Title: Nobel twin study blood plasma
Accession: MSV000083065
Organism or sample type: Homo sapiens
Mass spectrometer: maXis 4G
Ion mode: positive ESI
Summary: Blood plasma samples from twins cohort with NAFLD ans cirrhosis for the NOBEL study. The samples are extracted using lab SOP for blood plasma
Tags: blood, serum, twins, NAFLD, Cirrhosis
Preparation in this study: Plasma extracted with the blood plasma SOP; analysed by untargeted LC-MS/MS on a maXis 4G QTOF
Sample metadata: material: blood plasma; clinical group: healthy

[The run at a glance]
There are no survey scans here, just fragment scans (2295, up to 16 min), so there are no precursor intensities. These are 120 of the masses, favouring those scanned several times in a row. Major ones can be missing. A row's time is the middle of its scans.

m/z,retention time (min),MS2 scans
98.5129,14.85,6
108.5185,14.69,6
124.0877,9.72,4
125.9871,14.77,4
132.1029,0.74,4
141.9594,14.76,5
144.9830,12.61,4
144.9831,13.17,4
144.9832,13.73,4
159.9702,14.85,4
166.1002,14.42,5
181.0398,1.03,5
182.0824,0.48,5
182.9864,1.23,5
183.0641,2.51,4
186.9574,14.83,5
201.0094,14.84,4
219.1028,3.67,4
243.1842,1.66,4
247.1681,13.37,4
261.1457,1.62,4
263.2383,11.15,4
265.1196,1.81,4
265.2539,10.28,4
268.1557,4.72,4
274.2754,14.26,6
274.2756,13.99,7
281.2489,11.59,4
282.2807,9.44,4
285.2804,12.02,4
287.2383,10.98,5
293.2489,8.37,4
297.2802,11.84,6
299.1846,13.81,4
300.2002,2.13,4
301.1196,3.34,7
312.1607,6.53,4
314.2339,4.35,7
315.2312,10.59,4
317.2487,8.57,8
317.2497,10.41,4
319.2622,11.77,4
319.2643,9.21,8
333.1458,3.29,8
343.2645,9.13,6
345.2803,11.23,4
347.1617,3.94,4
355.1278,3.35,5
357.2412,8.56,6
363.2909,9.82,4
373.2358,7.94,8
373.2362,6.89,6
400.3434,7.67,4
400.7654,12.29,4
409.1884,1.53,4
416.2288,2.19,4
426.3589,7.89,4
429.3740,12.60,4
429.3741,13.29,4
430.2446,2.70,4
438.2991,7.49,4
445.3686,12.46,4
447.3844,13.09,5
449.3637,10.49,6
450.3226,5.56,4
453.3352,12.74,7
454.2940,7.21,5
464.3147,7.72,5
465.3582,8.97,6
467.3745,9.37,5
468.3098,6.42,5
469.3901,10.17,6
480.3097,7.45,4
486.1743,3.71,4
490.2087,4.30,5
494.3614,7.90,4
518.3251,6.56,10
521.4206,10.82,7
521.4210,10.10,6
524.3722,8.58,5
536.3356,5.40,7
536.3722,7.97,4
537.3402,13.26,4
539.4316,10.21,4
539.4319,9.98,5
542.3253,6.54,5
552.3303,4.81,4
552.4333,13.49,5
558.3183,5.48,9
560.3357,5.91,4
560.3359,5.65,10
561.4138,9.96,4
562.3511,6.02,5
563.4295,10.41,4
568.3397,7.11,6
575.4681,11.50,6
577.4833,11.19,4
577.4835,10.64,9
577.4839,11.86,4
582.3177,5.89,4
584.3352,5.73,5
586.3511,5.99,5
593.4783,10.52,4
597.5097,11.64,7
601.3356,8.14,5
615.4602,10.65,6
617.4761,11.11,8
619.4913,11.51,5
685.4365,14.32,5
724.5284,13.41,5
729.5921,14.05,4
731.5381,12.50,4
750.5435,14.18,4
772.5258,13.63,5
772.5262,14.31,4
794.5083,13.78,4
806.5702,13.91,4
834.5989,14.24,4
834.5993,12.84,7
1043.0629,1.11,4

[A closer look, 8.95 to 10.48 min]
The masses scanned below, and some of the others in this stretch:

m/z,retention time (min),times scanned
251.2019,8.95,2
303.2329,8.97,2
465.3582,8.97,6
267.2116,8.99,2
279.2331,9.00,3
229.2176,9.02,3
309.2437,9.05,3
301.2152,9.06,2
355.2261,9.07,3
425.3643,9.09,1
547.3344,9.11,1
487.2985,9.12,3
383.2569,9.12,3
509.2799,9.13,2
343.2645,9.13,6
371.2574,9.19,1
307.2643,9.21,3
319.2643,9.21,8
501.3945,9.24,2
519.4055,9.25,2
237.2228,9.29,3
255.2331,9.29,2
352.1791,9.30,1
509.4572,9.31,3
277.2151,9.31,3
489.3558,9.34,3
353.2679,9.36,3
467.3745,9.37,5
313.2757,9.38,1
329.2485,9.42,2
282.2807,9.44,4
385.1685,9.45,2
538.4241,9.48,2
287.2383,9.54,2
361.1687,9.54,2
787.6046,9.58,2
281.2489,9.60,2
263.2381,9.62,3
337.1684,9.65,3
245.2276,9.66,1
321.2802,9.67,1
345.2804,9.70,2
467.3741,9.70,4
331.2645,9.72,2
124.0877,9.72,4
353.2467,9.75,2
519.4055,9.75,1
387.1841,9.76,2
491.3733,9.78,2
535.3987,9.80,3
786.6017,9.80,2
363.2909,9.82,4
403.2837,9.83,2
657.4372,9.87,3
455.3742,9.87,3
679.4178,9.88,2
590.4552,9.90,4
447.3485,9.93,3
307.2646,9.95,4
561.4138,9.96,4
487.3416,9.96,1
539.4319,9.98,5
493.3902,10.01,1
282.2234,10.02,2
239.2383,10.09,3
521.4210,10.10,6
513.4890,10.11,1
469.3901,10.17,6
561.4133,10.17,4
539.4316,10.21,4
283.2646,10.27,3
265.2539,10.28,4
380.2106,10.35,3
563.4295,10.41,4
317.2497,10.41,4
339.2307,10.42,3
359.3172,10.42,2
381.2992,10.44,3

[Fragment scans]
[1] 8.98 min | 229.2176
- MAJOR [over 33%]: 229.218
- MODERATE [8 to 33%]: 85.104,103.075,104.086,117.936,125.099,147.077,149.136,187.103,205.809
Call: Best ion formula, uncertain: C14H29O2+.

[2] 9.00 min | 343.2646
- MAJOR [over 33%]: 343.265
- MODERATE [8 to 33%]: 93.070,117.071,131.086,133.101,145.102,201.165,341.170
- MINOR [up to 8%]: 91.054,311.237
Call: Best ion formula, uncertain: C23H35O2+.
Annotated peaks: m/z 91.054 C7H7+; m/z 93.070 C7H9+; m/z 117.071 C9H9+; m/z 131.086 C10H11+; m/z 133.101 C10H13+; m/z 145.102 C11H13+; m/z 201.165 C15H21+; m/z 311.237 C22H31O+ (loss of CH4O); m/z 343.265 C23H35O2+ (precursor)

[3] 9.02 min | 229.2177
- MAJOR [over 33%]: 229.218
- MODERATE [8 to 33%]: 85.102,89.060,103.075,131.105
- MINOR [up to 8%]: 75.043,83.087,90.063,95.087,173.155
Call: Composition C14H29O2+; not identified further. Likely class: Fatty Acyls.
Possible structures for C14H28O2 [M+H]+ (probability): Ethyl dodecanoate, CCCCCCCCCCCC(=O)OCC, p=10%; Methyl tridecanoate, CCCCCCCCCCCCC(=O)OC, p=6%; not listed, p=84%
Annotated peaks: m/z 75.043 C3H7O2+; m/z 83.087 C6H11+; m/z 85.102 C6H13+; m/z 95.087 C7H11+; m/z 103.075 C5H11O2+; m/z 173.155 C10H21O2+ (loss of C4H8); m/z 229.218 C14H29O2+ (precursor)

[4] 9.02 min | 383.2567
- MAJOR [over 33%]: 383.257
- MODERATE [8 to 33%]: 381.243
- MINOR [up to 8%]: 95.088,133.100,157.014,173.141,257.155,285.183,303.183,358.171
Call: Formula: undetermined. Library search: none.

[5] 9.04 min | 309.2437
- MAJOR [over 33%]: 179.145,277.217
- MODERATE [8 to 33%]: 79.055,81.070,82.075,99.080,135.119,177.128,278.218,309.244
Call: Composition C19H33O3+; not identified further. Likely class: Fatty Acyls.
Annotated peaks: m/z 79.055 C6H7+; m/z 81.070 C6H9+; m/z 99.080 C6H11O+; m/z 135.119 C10H15+; m/z 177.128 C12H17O+; m/z 179.145 C12H19O+; m/z 277.217 C18H29O2+ (loss of CH4O); m/z 309.244 C19H33O3+ (precursor)

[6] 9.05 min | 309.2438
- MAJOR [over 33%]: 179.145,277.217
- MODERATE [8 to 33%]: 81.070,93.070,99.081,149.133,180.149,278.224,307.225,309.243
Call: Composition C19H33O3+; not identified further. Likely class: Fatty Acyls.
Annotated peaks: m/z 81.070 C6H9+; m/z 93.070 C7H9+; m/z 99.081 C6H11O+; m/z 149.133 C11H17+; m/z 179.145 C12H19O+; m/z 277.217 C18H29O2+ (loss of CH4O); m/z 309.243 C19H33O3+ (precursor)

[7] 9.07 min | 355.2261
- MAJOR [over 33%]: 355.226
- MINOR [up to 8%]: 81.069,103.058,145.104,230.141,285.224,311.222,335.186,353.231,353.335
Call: Best ion formula, uncertain: C21H32NaO3+. A better scan would help confirm this.

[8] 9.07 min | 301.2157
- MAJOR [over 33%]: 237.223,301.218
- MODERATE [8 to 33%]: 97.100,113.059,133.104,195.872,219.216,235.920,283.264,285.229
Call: Composition C18H30NaO2+; not identified further. Another ion of the same compound would help confirm this.

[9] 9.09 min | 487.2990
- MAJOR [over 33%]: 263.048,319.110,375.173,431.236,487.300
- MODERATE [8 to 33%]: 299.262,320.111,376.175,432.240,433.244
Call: Tentatively CC(C)(C)c1cc2c(c(C(C)(C)C)c1)OP(=O)(O)Oc1c(cc(C(C)(C)C)cc1C(C)(C)C)C2 (C29H43O4P, [M+H]+). Likely class: Organic phosphoric acids and derivatives.
Possible structures for C29H43O4P [M+H]+ (probability): CC(C)(C)c1cc2c(c(C(C)(C)C)c1)OP(=O)(O)Oc1c(cc(C(C)(C)C)cc1C(C)(C)C)C2, p=54%; COP1(=O)Oc2c(cc(C(C)(C)C)cc2C(C)(C)C)-c2cc(C(C)(C)C)cc(C(C)(C)C)c2O1, p=3%; CC(C)(C)c1cc(C(C)(C)C)c2cc1Cc1cc(c(C(C)(C)C)cc1C(C)(C)C)OP(=O)(O)O2, p=3%; not listed, p=40%
Annotated peaks: m/z 263.048 C13H12O4P+; m/z 319.110 C17H20O4P+; m/z 375.173 C21H28O4P+; m/z 431.236 C25H36O4P+ (loss of C4H8); m/z 487.300 C29H44O4P+ (precursor)

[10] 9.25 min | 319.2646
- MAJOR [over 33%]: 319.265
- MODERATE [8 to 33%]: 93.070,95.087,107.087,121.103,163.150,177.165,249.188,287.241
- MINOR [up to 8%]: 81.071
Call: Composition C21H35O2+; not identified further.
Annotated peaks: m/z 81.071 C6H9+; m/z 93.070 C7H9+; m/z 95.087 C7H11+; m/z 107.087 C8H11+; m/z 121.103 C9H13+; m/z 163.150 C12H19+; m/z 177.165 C13H21+; m/z 249.188 C16H25O2+ (loss of C5H10); m/z 287.241 C20H31O+ (loss of CH4O); m/z 319.265 C21H35O2+ (precursor)

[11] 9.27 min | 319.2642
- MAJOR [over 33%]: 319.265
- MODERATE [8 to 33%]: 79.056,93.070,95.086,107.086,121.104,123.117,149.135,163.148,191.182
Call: Composition C21H35O2+; not identified further.
Annotated peaks: m/z 79.056 C6H7+; m/z 93.070 C7H9+; m/z 95.086 C7H11+; m/z 107.086 C8H11+; m/z 123.117 C9H15+; m/z 163.148 C12H19+; m/z 191.182 C14H23+; m/z 319.265 C21H35O2+ (precursor)

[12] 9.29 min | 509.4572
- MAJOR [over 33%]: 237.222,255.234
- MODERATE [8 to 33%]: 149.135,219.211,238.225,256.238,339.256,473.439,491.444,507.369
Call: Composition C32H61O4+; not identified further.
Annotated peaks: m/z 149.135 C11H17+; m/z 219.211 C16H27+; m/z 237.222 C16H29O+; m/z 255.234 C16H31O2+; m/z 339.256 C20H35O4+; m/z 473.439 C32H57O2+ (loss of 2 H2O)

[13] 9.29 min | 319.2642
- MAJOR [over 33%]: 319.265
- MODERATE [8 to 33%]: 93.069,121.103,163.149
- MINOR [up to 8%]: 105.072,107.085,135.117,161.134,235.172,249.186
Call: Composition C21H35O2+; not identified further.
Annotated peaks: m/z 93.069 C7H9+; m/z 105.072 C8H9+; m/z 107.085 C8H11+; m/z 121.103 C9H13+; m/z 135.117 C10H15+; m/z 161.134 C12H17+; m/z 163.149 C12H19+; m/z 235.172 C15H23O2+ (loss of C6H12); m/z 249.186 C16H25O2+ (loss of C5H10); m/z 319.265 C21H35O2+ (precursor)

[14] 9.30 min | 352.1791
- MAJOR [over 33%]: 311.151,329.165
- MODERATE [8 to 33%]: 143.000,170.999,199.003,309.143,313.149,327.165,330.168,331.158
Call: Formula: undetermined. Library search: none.

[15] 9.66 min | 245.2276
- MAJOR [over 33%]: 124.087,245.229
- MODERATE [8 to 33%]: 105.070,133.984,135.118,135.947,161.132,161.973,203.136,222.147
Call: Best ion formula, uncertain: C18H29+. A better scan would help confirm this. Much of the strong signal is not assigned to this ion.

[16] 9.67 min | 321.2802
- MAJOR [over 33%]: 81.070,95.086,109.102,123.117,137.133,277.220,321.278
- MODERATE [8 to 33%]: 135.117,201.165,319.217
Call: Best ion formula, uncertain: C21H37O2+.
Annotated peaks: m/z 81.070 C6H9+; m/z 95.086 C7H11+; m/z 109.102 C8H13+; m/z 123.117 C9H15+; m/z 135.117 C10H15+; m/z 137.133 C10H17+; m/z 277.220 C18H29O2+ (loss of C3H8); m/z 321.278 C21H37O2+ (precursor)

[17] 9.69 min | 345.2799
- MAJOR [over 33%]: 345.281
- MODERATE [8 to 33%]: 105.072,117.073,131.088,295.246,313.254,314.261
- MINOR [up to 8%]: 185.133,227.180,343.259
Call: Best ion formula, uncertain: C23H37O2+.

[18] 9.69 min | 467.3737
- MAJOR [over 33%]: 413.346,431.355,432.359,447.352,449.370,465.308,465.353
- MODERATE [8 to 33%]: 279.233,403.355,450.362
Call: Best ion formula, uncertain: C28H51O5+.

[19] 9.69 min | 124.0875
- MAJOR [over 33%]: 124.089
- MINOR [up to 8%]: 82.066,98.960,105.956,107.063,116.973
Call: Ion C6H10N3+, likely [M+H]+ of C6H9N3; structure open.

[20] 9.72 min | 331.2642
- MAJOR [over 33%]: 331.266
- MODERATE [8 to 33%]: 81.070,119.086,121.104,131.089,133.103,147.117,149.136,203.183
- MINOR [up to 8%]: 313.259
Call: Composition C22H35O2+; not identified further.

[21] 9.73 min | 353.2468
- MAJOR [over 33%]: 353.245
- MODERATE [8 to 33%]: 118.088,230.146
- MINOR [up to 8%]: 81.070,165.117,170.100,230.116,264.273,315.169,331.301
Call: Composition C22H34NaO2+; not identified further. Another ion of the same compound would help confirm this.

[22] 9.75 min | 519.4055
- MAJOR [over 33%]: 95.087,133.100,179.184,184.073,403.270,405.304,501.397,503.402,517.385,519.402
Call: Precursor loses H2O to 501.397. Fragments with one fitting formula: 95.087 C7H11+. Formula: undetermined. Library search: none.

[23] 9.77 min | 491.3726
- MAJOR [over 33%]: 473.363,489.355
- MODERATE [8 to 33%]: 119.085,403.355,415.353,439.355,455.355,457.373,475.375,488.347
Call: Composition C30H51O5+; not identified further. A better scan would help confirm this.

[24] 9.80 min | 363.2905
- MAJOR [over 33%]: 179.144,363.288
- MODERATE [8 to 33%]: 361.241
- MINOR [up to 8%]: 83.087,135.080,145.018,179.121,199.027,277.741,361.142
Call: Best ion formula, uncertain: C23H39O3+.
Annotated peaks: m/z 83.087 C6H11+; m/z 135.080 C9H11O+; m/z 179.144 C12H19O+; m/z 363.288 C23H39O3+ (precursor)

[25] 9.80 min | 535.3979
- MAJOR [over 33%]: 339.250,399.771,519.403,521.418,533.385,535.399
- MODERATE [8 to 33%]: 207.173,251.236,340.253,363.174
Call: Formula: undetermined. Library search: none.

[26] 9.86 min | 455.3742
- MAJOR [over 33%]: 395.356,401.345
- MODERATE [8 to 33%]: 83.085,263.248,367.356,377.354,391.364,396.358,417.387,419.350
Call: Best ion formula, uncertain: C27H51O5+. A better scan would help confirm this.

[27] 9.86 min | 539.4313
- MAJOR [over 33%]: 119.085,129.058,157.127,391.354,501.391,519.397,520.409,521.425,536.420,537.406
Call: Best ion formula, uncertain: C32H59O6+. A better scan would help confirm this. Much of the strong signal is not assigned to this ion.

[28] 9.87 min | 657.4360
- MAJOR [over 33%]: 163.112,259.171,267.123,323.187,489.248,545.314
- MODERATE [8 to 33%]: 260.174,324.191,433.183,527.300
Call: Tentatively CC(C)(C)c1cc(CCC(=O)OCC(CO)(CO)COC(=O)CCc2cc(C(C)(C)C)c(O)c(C(C)(C)C)c2)cc(C(C)(C)C)c1O (C39H60O8, [M+H]+). Likely class: Benzene and substituted derivatives.
Possible structures for C39H60O8 [M+H]+ (probability): CC(C)(C)c1cc(CCC(=O)OCC(CO)(CO)COC(=O)CCc2cc(C(C)(C)C)c(O)c(C(C)(C)C)c2)cc(C(C)(C)C)c1O, p=58%; CC(C)(C)c1cc(CCC(=O)OCC(C)(COC(=O)CCc2cc(C(C)(C)C)c(O)c(C(C)(C)C)c2)C(O)O)cc(C(C)(C)C)c1O, p=4%; not listed, p=38%
Annotated peaks: m/z 163.112 C11H15O+; m/z 259.171 C17H23O2+; m/z 267.123 C14H19O5+; m/z 323.187 C18H27O5+; m/z 489.248 C27H37O8+; m/z 527.300 C31H43O7+; m/z 545.314 C31H45O8+

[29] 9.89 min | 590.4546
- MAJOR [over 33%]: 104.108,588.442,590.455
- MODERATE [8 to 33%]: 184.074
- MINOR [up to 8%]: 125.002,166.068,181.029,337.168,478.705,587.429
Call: Tentatively the lipid LPC O-24:2 (C32H64NO6P, [M+H]+).
Annotated peaks: m/z 104.108 C5H14NO+; m/z 184.074 C5H15NO4P+; m/z 590.455 C32H65NO6P+ (precursor)

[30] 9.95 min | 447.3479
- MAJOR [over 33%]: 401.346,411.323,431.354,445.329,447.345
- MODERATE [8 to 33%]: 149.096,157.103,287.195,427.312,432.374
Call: Fragments with one fitting formula: 157.103 C12H13+. Formula: undetermined. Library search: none.

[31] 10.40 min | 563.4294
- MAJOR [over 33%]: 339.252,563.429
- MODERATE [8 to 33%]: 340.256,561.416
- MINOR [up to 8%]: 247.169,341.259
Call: Best ion formula, uncertain: C32H60NaO6+.

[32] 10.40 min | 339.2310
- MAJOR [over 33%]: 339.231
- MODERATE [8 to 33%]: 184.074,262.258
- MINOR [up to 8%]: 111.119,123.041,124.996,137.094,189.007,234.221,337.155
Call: Formula: undetermined. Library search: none.

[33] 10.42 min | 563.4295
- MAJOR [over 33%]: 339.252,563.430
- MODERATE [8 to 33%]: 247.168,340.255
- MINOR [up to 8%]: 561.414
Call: Best ion formula, uncertain: C32H60NaO6+.
Annotated peaks: m/z 247.168 C14H24NaO2+; m/z 339.252 C18H36NaO4+; m/z 563.430 C32H60NaO6+ (precursor)

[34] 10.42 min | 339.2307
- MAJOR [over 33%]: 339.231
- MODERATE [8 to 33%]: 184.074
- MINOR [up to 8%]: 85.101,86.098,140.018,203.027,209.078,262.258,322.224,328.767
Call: Fragments with one fitting formula: 86.098 C5H12N+, 85.101 C6H13+. Formula: undetermined. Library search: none.

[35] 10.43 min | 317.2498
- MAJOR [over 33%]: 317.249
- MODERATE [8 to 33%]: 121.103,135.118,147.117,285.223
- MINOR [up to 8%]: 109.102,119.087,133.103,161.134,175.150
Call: Composition C21H33O2+; not identified further. A better scan would help confirm this.
Annotated peaks: m/z 109.102 C8H13+; m/z 119.087 C9H11+; m/z 121.103 C9H13+; m/z 135.118 C10H15+; m/z 147.117 C11H15+; m/z 161.134 C12H17+; m/z 175.150 C13H19+; m/z 285.223 C20H29O+ (loss of CH4O); m/z 317.249 C21H33O2+ (precursor)

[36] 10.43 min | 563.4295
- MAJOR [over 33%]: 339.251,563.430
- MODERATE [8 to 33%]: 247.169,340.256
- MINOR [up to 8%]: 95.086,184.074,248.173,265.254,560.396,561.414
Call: Best ion formula, uncertain: C32H60NaO6+.
Annotated peaks: m/z 265.254 C18H33O+; m/z 339.251 C18H36NaO4+; m/z 563.430 C32H60NaO6+ (precursor)

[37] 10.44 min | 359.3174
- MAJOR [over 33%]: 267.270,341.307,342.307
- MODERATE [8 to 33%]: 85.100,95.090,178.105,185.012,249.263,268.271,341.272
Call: Ion C21H43O4+, likely [M+H]+ of C21H42O4; structure open. Much of the strong signal is not assigned to this ion.

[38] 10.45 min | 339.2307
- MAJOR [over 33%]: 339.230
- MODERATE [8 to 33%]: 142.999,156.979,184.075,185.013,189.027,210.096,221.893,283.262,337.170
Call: Formula: undetermined. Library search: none.

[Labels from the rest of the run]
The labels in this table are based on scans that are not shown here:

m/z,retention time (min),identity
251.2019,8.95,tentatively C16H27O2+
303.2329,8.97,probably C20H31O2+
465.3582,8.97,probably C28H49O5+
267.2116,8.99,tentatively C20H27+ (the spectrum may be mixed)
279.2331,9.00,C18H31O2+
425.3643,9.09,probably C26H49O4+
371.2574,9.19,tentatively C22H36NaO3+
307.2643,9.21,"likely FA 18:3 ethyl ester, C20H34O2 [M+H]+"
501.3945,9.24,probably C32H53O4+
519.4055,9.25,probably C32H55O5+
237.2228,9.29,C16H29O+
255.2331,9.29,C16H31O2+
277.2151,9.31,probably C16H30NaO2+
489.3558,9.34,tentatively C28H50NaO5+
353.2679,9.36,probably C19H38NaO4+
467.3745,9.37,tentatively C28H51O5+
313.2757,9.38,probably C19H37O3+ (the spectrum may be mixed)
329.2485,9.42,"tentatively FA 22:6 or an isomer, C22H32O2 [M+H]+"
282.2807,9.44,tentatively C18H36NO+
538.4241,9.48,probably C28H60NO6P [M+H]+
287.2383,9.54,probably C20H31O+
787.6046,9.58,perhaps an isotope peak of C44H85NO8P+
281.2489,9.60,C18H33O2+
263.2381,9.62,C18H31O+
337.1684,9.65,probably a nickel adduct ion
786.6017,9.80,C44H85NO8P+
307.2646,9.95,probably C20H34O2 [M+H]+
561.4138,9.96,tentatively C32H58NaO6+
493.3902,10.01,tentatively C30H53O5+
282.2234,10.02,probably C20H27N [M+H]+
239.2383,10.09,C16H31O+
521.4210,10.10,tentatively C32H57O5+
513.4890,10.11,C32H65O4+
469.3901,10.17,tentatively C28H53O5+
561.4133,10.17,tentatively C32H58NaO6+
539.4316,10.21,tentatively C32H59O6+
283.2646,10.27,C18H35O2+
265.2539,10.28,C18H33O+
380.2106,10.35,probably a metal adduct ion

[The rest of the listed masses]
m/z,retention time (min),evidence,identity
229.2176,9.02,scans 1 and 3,tentatively C14H29O2+
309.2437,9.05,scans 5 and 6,C19H33O3+
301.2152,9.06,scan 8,probably C18H30NaO2+
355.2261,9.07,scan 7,tentatively C21H32NaO3+
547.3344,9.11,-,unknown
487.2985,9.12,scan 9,"tentatively CC(C)(C)c1cc2c(c(C(C)(C)C)c1)OP(=O)(O)Oc1c(cc(C(C)(C)C)cc1C(C)(C)C)C2, C29H43O4P [M+H]+, usually a lab contaminant"
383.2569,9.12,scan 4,unknown
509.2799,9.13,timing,"probably [M+Na]+ of the molecule that gives 487.2985 (C29H43O4P), usually a lab contaminant"
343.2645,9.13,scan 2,tentatively C23H35O2+
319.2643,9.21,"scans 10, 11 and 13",C21H35O2+
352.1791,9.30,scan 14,unknown
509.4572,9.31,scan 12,C32H61O4+
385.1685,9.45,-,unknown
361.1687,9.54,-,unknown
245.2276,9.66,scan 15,tentatively C18H29+ (the spectrum may be mixed)
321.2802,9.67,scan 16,tentatively C21H37O2+
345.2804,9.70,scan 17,tentatively C23H37O2+
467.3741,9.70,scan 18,tentatively C28H51O5+
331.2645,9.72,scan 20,probably C22H35O2+
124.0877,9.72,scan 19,probably C6H9N3 [M+H]+
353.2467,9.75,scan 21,probably C22H34NaO2+
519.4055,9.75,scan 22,unknown
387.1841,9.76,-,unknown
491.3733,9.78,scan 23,probably C30H51O5+
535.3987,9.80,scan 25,unknown
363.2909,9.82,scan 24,tentatively C23H39O3+
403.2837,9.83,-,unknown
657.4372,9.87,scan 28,"tentatively CC(C)(C)c1cc(CCC(=O)OCC(CO)(CO)COC(=O)CCc2cc(C(C)(C)C)c(O)c(C(C)(C)C)c2)cc(C(C)(C)C)c1O, C39H60O8 [M+H]+, usually a lab contaminant"
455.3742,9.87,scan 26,tentatively C27H51O5+
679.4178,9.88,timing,"probably [M+Na]+ of the molecule that gives 657.4372 (C39H60O8), usually a lab contaminant"
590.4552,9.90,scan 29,"tentatively LPC O-24:2, C32H64NO6P [M+H]+"
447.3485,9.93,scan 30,unknown
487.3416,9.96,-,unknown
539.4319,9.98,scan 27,tentatively C32H59O6+ (the spectrum may be mixed)
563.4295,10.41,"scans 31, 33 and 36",tentatively C32H60NaO6+
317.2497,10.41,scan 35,probably C21H33O2+
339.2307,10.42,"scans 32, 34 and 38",unknown
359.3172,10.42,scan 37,probably C21H42O4 [M+H]+ (the spectrum may be mixed)
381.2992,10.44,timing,probably [M+Na]+ of the molecule that gives 359.3172 (C21H42O4)

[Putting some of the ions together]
- At 9.12 min, 2 masses probably come from one molecule, tentatively CC(C)(C)c1cc2c(c(C(C)(C)C)c1)OP(=O)(O)Oc1c(cc(C(C)(C)C)cc1C(C)(C)C)C2 (C29H43O4P), usually a lab contaminant: 487.2985 [M+H]+ and 509.2799 [M+Na]+.
- At 9.87 min, 2 masses probably come from one molecule, tentatively CC(C)(C)c1cc(CCC(=O)OCC(CO)(CO)COC(=O)CCc2cc(C(C)(C)C)c(O)c(C(C)(C)C)c2)cc(C(C)(C)C)c1O (C39H60O8), usually a lab contaminant: 657.4372 [M+H]+ and 679.4178 [M+Na]+.
- At 10.42 min, 2 masses probably come from one molecule, C21H42O4: 359.3172 [M+H]+ and 381.2992 [M+Na]+.